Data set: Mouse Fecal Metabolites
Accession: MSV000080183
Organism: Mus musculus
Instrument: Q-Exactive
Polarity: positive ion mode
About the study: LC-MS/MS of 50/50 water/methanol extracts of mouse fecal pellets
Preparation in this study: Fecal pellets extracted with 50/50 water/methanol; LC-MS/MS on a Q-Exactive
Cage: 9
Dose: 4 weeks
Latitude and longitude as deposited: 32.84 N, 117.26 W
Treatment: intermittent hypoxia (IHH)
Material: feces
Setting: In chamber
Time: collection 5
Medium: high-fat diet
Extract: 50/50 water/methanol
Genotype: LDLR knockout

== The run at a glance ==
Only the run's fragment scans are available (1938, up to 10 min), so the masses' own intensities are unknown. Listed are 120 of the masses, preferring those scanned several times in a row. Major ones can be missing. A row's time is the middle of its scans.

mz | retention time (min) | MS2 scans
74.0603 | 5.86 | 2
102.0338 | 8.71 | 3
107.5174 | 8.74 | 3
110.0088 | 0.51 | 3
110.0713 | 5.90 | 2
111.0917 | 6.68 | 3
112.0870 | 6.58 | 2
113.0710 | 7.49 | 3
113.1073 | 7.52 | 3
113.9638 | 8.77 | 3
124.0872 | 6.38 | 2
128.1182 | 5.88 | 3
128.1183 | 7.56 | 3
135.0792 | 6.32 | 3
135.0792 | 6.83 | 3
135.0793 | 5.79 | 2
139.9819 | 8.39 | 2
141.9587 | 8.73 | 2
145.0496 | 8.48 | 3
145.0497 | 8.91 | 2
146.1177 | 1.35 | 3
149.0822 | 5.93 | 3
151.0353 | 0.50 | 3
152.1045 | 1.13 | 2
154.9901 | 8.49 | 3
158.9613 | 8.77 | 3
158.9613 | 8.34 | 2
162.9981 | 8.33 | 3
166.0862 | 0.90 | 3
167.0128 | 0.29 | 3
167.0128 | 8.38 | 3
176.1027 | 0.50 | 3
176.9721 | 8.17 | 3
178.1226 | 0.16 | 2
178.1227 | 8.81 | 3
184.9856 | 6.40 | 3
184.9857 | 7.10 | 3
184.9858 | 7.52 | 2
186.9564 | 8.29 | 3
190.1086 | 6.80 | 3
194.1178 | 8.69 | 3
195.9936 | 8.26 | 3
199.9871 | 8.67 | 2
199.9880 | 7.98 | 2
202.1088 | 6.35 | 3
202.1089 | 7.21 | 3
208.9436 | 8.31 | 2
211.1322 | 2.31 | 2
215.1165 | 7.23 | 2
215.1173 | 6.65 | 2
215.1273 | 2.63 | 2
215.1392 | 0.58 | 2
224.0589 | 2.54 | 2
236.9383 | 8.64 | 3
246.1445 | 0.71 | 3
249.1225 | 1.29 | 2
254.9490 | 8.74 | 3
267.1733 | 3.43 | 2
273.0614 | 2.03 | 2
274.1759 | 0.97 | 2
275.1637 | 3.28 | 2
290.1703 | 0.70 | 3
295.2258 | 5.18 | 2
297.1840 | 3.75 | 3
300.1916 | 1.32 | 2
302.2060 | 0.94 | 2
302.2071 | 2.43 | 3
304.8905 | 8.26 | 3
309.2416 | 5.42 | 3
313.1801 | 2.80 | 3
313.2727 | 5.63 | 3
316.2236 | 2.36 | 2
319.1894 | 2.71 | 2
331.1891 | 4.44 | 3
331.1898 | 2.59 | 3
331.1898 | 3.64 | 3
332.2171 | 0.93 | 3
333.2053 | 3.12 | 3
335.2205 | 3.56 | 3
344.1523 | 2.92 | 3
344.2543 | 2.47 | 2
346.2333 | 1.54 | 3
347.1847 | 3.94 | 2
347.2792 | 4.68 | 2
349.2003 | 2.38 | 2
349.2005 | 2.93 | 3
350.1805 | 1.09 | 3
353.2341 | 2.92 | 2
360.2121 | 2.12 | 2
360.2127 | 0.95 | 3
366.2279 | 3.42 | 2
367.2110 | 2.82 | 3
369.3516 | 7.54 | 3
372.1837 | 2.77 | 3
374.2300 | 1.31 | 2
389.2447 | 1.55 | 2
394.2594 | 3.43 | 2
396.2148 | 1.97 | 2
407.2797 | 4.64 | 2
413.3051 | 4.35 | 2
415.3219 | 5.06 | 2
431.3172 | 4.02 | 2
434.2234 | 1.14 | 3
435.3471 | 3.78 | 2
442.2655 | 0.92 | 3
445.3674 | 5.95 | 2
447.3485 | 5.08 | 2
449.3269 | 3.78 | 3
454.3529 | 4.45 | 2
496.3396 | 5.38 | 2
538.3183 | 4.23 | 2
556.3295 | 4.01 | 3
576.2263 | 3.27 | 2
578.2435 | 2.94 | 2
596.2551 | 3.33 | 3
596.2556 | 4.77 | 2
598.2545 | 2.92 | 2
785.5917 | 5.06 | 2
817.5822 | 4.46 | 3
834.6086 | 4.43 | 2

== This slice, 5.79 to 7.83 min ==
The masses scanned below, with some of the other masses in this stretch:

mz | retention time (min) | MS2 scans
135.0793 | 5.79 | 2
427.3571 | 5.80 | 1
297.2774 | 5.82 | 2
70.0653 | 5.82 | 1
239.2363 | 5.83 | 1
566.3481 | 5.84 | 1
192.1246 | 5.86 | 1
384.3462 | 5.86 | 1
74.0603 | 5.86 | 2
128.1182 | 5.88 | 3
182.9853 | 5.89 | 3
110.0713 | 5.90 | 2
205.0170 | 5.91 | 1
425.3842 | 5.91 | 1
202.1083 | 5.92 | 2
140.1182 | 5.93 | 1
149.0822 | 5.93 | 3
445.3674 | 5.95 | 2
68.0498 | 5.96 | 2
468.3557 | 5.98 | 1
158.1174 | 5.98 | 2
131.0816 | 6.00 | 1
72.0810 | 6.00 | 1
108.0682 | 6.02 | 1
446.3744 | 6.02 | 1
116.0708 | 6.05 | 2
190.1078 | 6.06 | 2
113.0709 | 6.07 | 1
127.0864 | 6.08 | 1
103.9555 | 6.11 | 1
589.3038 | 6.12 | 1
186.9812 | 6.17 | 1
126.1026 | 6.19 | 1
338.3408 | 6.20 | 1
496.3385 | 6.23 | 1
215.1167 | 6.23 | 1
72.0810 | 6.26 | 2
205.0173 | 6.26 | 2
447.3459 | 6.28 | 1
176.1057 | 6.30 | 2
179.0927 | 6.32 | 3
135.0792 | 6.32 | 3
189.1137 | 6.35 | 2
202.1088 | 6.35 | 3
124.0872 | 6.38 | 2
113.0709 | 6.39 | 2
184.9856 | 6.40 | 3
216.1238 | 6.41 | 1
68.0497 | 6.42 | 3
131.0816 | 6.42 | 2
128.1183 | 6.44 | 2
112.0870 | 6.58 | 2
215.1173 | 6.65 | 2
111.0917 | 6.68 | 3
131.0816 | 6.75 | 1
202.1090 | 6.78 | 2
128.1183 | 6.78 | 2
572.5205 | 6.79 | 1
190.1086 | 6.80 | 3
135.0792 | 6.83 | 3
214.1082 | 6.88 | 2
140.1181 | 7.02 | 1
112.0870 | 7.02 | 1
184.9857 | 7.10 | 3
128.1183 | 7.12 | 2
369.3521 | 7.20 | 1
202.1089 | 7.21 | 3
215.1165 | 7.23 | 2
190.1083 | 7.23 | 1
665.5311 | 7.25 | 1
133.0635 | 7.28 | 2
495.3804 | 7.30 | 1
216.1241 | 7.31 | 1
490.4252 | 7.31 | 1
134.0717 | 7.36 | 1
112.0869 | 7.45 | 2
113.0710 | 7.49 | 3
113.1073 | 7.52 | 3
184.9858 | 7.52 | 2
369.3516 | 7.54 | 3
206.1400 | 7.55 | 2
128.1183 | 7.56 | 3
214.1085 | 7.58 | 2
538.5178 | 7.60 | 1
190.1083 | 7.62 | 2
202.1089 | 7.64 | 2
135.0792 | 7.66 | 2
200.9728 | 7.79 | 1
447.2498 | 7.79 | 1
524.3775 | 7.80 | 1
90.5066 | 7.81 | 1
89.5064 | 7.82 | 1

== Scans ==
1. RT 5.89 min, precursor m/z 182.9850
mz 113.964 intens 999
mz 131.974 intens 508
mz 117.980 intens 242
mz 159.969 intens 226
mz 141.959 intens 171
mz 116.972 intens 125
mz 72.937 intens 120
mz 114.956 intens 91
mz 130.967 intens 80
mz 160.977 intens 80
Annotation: Reads as inorganic or metal-containing ion. Confidence 0.80.

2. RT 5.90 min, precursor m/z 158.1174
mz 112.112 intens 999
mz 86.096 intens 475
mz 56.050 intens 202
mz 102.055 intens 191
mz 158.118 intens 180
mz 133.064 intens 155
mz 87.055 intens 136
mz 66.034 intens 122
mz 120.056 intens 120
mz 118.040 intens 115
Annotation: Ion C8H16NO2+, likely [M+H]+ of C8H15NO2; structure open. Confidence 0.85.
Structure candidates for C8H15NO2 [M+H]+, most likely first:
  0.19 2-methyl-4-(2-methylpropyl)-1,3-oxazolidin-5-one, CC(C)CC1NC(C)OC1=O
  0.81 other
Peak assignments:
  56.050 C3H6N+
  66.034 C4H4N+
  86.096 C5H12N+
  102.055 C4H8NO2+
  112.112 C7H14N+
  158.118 C8H16NO2+ (precursor)

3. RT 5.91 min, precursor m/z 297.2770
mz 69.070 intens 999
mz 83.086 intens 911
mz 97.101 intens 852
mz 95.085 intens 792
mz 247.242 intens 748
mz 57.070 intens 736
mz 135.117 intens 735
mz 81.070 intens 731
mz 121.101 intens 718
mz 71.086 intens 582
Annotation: A weak lead: FA 18:1 methyl ester, C19H36O2, [M+H]+. Confidence 0.65.
Peak assignments:
  57.070 C4H9+
  69.070 C5H9+
  71.086 C5H11+
  81.070 C6H9+
  83.086 C6H11+
  95.085 C7H11+
  97.101 C7H13+
  135.117 C10H15+
  247.242 C18H31+

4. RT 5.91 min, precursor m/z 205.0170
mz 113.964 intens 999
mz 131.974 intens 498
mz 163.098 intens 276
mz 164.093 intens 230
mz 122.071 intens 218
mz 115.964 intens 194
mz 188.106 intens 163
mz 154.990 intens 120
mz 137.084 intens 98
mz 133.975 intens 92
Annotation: Reads as iron adduct ion (FeC7H9N4+). A better scan would help confirm this. Confidence 0.75.

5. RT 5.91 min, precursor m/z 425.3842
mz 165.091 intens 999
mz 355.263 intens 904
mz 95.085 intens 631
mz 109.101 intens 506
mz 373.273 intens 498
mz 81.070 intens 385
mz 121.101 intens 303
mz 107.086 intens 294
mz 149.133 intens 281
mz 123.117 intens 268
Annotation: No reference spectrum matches. Formula: undetermined. By mass alone: 149.133 C11H17+, 123.117 C9H15+, 109.101 C8H13+, 107.086 C8H11+, 95.085 C7H11+, 81.070 C6H9+.

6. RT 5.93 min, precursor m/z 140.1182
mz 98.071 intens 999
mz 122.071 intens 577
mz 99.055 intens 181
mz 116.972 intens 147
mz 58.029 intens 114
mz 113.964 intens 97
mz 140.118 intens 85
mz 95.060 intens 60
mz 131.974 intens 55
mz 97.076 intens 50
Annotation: Ion C7H14N3+, likely [M+H]+ of C7H13N3; structure open.

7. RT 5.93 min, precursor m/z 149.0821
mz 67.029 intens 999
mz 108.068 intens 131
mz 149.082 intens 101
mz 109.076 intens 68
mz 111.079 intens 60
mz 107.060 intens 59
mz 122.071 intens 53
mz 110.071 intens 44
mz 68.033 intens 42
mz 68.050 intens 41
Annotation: Ion C7H9N4+, likely [M+H]+ of C7H8N4; structure open. Confidence 0.79.
Structure candidates for C7H8N4 [M+H]+, most likely first:
  0.22 (2,6-dimethylpyrimidin-4-yl)cyanamide, Cc1cc(NC#N)nc(C)n1
  0.14 (4,6-Dimethylpyrimidin-2-yl)cyanamide, Cc1cc(C)nc(NC#N)n1
  0.10 5,7-dimethyl-[1,2,4]triazolo[1,5-a]pyrimidine, Cc1cc(C)n2ncnc2n1
  0.54 other
Peak assignments:
  67.029 C3H3N2+
  68.050 C4H6N+
  107.060 C6H7N2+
  108.068 C6H8N2+•
  109.076 C6H9N2+
  110.071 C5H8N3+
  122.071 C6H8N3+
  149.082 C7H9N4+ (precursor)

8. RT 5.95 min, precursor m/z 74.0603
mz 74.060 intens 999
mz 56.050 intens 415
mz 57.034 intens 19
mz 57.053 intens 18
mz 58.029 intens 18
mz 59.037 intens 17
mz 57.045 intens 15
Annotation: Ion C3H8NO+, likely [M+H]+ of C3H7NO; structure open. Confidence 0.96.
Structure candidates for C3H7NO [M+H]+, most likely first:
  0.42 Aminoacetone, CC(=O)CN
  0.06 Acetone oxime, CC(C)=NO
  0.03 N-Methylacetamide, CNC(C)=O
  0.03 3-Aminopropanal, NCCC=O
  0.46 other
Peak assignments:
  56.050 C3H6N+
  57.034 C3H5O+
  58.029 C2H4NO+
  74.060 C3H8NO+ (precursor)

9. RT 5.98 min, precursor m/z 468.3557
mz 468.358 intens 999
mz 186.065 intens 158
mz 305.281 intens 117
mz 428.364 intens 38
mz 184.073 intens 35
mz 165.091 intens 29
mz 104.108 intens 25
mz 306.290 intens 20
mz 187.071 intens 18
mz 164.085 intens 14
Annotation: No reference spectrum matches. Formula: undetermined. By mass alone: 104.108 C5H14NO+.

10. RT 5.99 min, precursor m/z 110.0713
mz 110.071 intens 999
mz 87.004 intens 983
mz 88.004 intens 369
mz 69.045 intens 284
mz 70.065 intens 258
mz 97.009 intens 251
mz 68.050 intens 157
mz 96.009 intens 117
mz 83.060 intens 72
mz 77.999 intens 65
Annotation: Composition C5H8N3+; not identified further. A better scan would help confirm this.

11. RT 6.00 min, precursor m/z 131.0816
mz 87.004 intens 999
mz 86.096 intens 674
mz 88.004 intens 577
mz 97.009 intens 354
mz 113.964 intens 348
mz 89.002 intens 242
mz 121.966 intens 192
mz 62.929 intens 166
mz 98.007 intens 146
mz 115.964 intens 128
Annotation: Composition C5H11N2O2+; not identified further. A better scan would help confirm this. Much of the strong signal is not assigned to this ion.

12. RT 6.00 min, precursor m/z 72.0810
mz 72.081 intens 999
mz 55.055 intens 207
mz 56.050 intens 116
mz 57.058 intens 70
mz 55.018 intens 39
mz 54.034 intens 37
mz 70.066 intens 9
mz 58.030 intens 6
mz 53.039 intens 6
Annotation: Ion C4H10N+, likely [M+H]+ of C4H9N; structure open. Confidence 0.91.
Structure candidates for C4H9N [M+H]+, most likely first:
  0.26 Pyrrolidine, C1CCNC1
  0.08 3-Buten-1-amine, C=CCCN
  0.03 cyclopropyl(methanidyl)azanium, [CH2-][NH2+]C1CC1
  0.63 other
Peak assignments:
  55.055 C4H7+
  56.050 C3H6N+
  72.081 C4H10N+ (precursor)

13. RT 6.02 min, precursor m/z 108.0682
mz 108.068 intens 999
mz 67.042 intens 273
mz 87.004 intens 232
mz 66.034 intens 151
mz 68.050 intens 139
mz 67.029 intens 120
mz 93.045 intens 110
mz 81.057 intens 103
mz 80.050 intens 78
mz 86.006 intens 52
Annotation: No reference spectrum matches. Formula: undetermined. Losses from the precursor: HCN to 81.057. By mass alone: 93.045 C5H5N2+, 80.050 C5H6N+, 68.050 C4H6N+, 67.029 C3H3N2+, 66.034 C4H4N+.

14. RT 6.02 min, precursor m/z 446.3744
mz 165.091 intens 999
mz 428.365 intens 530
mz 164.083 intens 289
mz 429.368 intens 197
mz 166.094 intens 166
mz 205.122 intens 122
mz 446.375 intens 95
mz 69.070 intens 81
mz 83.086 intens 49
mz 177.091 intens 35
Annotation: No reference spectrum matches. Ranked ion formulas (unconfirmed): C27H48N3O2+ 0.89. Top candidate: [M+H]+ of C27H47N3O2. Under C27H48N3O2+: fragment formulas: 428.365 C27H46N3O+, 205.122 C13H17O2+, 165.091 C10H13O2+, 83.086 C6H11+, 69.070 C5H9+. Losses from the precursor: H2O to 428.365.

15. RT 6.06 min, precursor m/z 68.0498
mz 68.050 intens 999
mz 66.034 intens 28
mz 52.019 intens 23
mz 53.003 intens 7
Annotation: Ion C4H6N+, likely [M+H]+ of C4H5N; structure open.

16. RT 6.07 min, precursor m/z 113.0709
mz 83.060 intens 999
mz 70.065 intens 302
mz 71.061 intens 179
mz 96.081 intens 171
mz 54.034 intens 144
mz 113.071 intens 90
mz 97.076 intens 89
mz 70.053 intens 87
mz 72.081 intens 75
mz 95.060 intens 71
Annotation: Ion C5H9N2O+, likely [M+H]+ of C5H8N2O; structure open. Confidence 0.78.
Peak assignments:
  54.034 C3H4N+
  70.065 C4H8N+
  71.061 C3H7N2+
  83.060 C4H7N2+
  95.060 C5H7N2+
  113.071 C5H9N2O+ (precursor)

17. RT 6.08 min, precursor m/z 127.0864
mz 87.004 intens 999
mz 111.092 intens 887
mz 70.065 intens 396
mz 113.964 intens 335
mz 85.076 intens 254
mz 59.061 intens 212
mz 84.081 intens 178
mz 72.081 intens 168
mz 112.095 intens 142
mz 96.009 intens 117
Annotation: Composition C6H11N2O+; not identified further.

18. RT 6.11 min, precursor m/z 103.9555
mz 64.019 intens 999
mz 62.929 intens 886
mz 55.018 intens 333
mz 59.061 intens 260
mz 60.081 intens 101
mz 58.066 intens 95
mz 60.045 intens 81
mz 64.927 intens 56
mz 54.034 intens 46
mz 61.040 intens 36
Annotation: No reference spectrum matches. Formula: undetermined.

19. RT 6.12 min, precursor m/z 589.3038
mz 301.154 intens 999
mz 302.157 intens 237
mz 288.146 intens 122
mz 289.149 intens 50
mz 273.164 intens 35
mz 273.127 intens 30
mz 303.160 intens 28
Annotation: Ion C33H41N4O6+, likely [M+H]+ of C33H40N4O6; structure open. Confidence 0.78.
Structure candidates for C33H40N4O6 [M+H]+, most likely first:
  0.25 CCC1=C(C)C(=Cc2[nH]c(Cc3[nH]c(C=C4NC(=O)C(CC)=C4C)c(C)c3CCC(=O)O)c(CCC(=O)O)c2C)NC1=O
  0.20 CCC1=C(C)C(=Cc2[nH]c(Cc3[nH]c(C=C4NC(=O)C(C)=C4CC)c(C)c3CCC(=O)O)c(CCC(=O)O)c2C)NC1=O
  0.06 CCC1=C(C)C(=O)N=C1Cc1[nH]c(Cc2[nH]c(CC3=NC(=O)C(C)=C3CC)c(C)c2CCC(=O)O)c(CCC(=O)O)c1C
  0.04 CCC1=C(C)C(=O)NC1=Cc1[nH]c(Cc2[nH]c(CC3=NC(=O)C(C)=C3CC)c(CCC(=O)O)c2C)c(C)c1CCC(=O)O
  0.45 other
Peak assignments:
  288.146 C13H22NO6+
  301.154 C17H21N2O3+

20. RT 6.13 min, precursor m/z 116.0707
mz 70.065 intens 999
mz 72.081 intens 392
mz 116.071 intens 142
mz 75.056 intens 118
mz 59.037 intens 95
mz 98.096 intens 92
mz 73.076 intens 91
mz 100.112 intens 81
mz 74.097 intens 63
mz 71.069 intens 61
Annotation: [M+H]+ of C5H9NO2, probably Proline, O=C(O)C1CCCN1. Confidence 0.71. Class: Carboxylic acids and derivatives.
Structure candidates for C5H9NO2 [M+H]+, most likely first:
  0.71 Proline, O=C(O)C1CCCN1
  0.05 2-(prop-1-enylamino)acetic acid, CC=CNCC(=O)O
  0.24 other
Peak assignments:
  70.065 C4H8N+ pyrrolinium (proline/pyrrolidine immonium)
  72.081 C4H10N+
  116.071 C5H10NO2+ (precursor)

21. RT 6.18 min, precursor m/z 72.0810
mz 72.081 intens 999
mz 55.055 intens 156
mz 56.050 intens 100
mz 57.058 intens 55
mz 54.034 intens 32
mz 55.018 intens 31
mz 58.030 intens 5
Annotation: Ion C4H10N+, likely [M+H]+ of C4H9N; structure open. Confidence 0.91.
Structure candidates for C4H9N [M+H]+, most likely first:
  0.26 Pyrrolidine, C1CCNC1
  0.08 3-Buten-1-amine, C=CCCN
  0.03 cyclopropyl(methanidyl)azanium, [CH2-][NH2+]C1CC1
  0.63 other
Peak assignments:
  55.055 C4H7+
  56.050 C3H6N+
  72.081 C4H10N+ (precursor)

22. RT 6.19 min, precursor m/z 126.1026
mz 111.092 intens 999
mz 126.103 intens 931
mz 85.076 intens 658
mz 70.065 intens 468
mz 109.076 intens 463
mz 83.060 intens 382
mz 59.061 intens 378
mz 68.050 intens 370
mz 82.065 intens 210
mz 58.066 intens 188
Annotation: Composition C6H12N3+; not identified further. Confidence 1.00.
Peak assignments:
  58.066 C3H8N+
  59.061 C2H7N2+
  68.050 C4H6N+
  70.065 C4H8N+
  82.065 C5H8N+
  83.060 C4H7N2+
  85.076 C4H9N2+
  109.076 C6H9N2+
  126.103 C6H12N3+ (precursor)

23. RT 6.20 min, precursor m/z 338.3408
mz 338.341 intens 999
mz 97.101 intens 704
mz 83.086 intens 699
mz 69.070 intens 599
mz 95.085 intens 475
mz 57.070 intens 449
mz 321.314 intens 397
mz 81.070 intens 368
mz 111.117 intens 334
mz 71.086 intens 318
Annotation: Ion C22H44NO+, likely [M+H]+ of C22H43NO; structure open. Confidence 0.95.
Peak assignments:
  57.070 C4H9+
  69.070 C5H9+
  71.086 C5H11+
  81.070 C6H9+
  83.086 C6H11+
  95.085 C7H11+
  97.101 C7H13+
  111.117 C8H15+
  321.314 C22H41O+
  338.341 C22H44NO+ (precursor)

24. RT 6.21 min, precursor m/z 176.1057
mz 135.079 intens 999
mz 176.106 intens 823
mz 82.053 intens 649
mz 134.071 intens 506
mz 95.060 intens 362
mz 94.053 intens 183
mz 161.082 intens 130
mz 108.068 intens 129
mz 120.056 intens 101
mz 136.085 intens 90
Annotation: Ion formula probably C11H14NO+. The call may need more than this one scan.

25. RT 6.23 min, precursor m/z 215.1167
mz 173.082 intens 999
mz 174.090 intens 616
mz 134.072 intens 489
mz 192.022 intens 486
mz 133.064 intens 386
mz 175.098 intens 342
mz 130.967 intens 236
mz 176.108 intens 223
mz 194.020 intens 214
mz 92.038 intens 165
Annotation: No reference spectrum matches. Formula: undetermined.

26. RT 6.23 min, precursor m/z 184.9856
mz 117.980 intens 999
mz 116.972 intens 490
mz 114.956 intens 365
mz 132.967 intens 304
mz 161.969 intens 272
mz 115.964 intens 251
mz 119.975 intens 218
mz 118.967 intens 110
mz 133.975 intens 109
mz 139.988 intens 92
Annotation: Reads as inorganic or metal-containing ion. Confidence 0.80.

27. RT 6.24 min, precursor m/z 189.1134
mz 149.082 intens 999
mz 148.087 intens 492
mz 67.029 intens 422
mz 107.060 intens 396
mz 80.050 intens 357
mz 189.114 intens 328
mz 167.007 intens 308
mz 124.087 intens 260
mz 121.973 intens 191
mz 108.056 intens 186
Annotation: Ion formula probably C10H13N4+. Confidence 0.69.
Peak assignments:
  67.029 C3H3N2+
  80.050 C5H6N+
  107.060 C6H7N2+
  108.056 C5H6N3+
  124.087 C6H10N3+
  148.087 C8H10N3+
  149.082 C7H9N4+
  189.114 C10H13N4+ (precursor)

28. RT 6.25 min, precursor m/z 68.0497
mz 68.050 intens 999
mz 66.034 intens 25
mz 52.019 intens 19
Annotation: Ion C4H6N+, likely [M+H]+ of C4H5N; structure open.

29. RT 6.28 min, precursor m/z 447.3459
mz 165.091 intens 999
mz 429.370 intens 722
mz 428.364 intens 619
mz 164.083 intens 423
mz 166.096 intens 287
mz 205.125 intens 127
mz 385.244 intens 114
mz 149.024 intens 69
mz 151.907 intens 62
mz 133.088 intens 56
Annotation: Ion C28H47O4+, likely [M+H]+ of C28H46O4; structure open. Much of the strong signal is not assigned to this ion.

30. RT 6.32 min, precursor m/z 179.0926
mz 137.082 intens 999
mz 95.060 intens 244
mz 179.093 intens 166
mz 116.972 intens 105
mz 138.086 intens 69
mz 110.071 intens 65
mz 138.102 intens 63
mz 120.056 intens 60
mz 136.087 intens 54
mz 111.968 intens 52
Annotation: Ion C8H11N4O+, likely [M+H]+ of C8H10N4O; structure open. Confidence 0.85.
Peak assignments:
  95.060 C5H7N2+
  110.071 C5H8N3+
  120.056 C6H6N3+
  136.087 C7H10N3+
  137.082 C6H9N4+
  179.093 C8H11N4O+ (precursor)

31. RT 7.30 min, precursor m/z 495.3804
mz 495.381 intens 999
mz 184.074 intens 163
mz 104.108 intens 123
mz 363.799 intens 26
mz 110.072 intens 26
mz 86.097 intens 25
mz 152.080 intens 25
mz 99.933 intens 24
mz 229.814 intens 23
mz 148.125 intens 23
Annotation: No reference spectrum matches. Ranked ion formulas (unconfirmed): C28H51N2O5+ 0.10. By mass alone: 104.108 C5H14NO+, 86.097 C5H12N+.

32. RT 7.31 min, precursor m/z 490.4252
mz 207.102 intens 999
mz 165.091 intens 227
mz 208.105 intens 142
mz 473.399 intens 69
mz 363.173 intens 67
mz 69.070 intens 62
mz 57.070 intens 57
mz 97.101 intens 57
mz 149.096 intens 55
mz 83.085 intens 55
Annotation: [M+NH4]+ of alpha-TOCHOPHERYL ACETATE (C31H52O3); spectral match. CC(=O)Oc1c(C)c(C)c2c(c1C)CCC(C)(CCCC(C)CCCC(C)CCCC(C)C)O2 Branching and double-bond position are not determined by this spectrum.
Peak assignments:
  57.070 C4H9+
  69.070 C5H9+
  83.085 C6H11+
  97.101 C7H13+
  149.096 C10H13O+
  165.091 C10H13O2+
  207.102 C12H15O3+

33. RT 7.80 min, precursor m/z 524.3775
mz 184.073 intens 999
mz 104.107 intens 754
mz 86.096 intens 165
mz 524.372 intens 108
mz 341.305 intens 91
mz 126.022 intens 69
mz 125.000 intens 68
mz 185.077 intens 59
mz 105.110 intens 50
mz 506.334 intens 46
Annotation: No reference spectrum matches. Formula: undetermined. By mass alone: 104.107 C5H14NO+, 86.096 C5H12N+.

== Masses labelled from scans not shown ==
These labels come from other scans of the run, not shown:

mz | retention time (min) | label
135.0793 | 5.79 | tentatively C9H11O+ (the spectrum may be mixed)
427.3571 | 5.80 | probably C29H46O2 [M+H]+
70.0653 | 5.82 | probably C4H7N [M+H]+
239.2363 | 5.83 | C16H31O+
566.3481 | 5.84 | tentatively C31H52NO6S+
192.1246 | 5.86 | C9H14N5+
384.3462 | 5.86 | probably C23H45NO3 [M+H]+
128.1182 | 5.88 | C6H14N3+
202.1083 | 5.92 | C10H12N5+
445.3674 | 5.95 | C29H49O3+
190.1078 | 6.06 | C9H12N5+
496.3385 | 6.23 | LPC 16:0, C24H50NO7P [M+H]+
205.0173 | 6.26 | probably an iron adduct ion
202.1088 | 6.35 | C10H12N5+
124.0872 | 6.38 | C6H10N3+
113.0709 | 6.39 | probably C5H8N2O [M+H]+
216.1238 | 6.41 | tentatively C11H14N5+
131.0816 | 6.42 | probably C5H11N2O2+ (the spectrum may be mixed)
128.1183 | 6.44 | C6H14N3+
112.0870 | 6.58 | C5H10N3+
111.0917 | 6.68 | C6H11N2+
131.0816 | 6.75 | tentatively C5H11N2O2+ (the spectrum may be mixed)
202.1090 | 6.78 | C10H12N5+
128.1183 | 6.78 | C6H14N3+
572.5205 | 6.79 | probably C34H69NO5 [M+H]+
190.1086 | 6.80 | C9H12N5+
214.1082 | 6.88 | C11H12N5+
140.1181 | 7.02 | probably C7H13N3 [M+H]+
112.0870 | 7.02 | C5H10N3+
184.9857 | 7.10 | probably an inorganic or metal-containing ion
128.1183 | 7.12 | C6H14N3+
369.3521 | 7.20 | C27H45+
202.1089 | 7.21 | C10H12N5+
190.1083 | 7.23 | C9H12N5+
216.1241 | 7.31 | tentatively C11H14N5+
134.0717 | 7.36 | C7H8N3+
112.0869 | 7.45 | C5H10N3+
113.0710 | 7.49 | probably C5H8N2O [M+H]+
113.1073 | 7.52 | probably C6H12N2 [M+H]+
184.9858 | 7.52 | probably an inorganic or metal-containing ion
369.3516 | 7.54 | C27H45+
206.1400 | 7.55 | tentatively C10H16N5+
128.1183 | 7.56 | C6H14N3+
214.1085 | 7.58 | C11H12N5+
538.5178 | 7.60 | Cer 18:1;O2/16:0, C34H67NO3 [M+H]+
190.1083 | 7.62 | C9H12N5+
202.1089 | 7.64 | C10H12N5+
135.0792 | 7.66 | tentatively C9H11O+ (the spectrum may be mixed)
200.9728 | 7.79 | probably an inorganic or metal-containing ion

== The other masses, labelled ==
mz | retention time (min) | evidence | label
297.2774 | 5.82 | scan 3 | tentatively FA 18:1 methyl ester, C19H36O2 [M+H]+
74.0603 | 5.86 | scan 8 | probably C3H7NO [M+H]+
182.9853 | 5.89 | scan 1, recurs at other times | probably an inorganic or metal-containing ion (perhaps background, or a peak's tail)
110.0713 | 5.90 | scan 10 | probably C5H8N3+
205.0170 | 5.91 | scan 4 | probably an iron adduct ion
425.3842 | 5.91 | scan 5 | unknown
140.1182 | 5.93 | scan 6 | probably C7H13N3 [M+H]+
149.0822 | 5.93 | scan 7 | probably C7H8N4 [M+H]+
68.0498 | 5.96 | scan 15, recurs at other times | probably C4H5N [M+H]+ (perhaps background, or a peak's tail)
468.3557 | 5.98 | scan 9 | unknown
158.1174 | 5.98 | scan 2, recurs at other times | probably C8H15NO2 [M+H]+ (perhaps background, or a peak's tail)
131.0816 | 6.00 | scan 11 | probably C5H11N2O2+ (the spectrum may be mixed)
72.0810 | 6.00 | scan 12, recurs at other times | probably C4H9N [M+H]+ (perhaps background, or a peak's tail)
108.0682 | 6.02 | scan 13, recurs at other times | unknown (perhaps background, or a peak's tail)
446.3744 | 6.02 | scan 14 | unknown
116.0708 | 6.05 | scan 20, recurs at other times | likely Proline, C5H9NO2 [M+H]+ (perhaps background, or a peak's tail)
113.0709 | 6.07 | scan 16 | probably C5H8N2O [M+H]+
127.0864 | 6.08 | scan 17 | probably C6H11N2O+
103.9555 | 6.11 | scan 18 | unknown
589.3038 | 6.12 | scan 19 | probably C33H40N4O6 [M+H]+
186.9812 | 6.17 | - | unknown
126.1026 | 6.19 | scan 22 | C6H12N3+
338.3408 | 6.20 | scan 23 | probably C22H43NO [M+H]+
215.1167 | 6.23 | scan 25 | unknown
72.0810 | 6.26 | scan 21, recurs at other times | probably C4H9N [M+H]+ (perhaps background, or a peak's tail)
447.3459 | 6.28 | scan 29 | probably C28H46O4 [M+H]+ (the spectrum may be mixed)
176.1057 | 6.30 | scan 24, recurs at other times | tentatively C11H14NO+ (perhaps background, or a peak's tail)
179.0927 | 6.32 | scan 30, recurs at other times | probably C8H10N4O [M+H]+ (perhaps background, or a peak's tail)
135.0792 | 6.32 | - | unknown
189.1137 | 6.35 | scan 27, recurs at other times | tentatively C10H13N4+ (perhaps background, or a peak's tail)
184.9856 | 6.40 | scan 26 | probably an inorganic or metal-containing ion
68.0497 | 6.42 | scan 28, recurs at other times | probably C4H5N [M+H]+ (perhaps background, or a peak's tail)
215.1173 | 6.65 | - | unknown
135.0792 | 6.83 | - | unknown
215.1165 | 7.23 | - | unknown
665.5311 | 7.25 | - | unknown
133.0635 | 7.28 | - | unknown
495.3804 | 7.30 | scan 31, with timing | probably [M+Na]+ of the molecule that gives 490.4252 (putatively alpha-TOCHOPHERYL ACETATE or an isomer)
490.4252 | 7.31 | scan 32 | putatively alpha-TOCHOPHERYL ACETATE or an isomer, C31H52O3 [M+NH4]+
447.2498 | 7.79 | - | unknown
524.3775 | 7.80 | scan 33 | unknown
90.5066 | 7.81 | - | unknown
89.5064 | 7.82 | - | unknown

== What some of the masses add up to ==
- At 7.31 min, 2 masses probably come from one molecule, putatively alpha-TOCHOPHERYL ACETATE or an isomer (C31H52O3): 490.4252 [M+NH4]+ and 495.3804 [M+Na]+.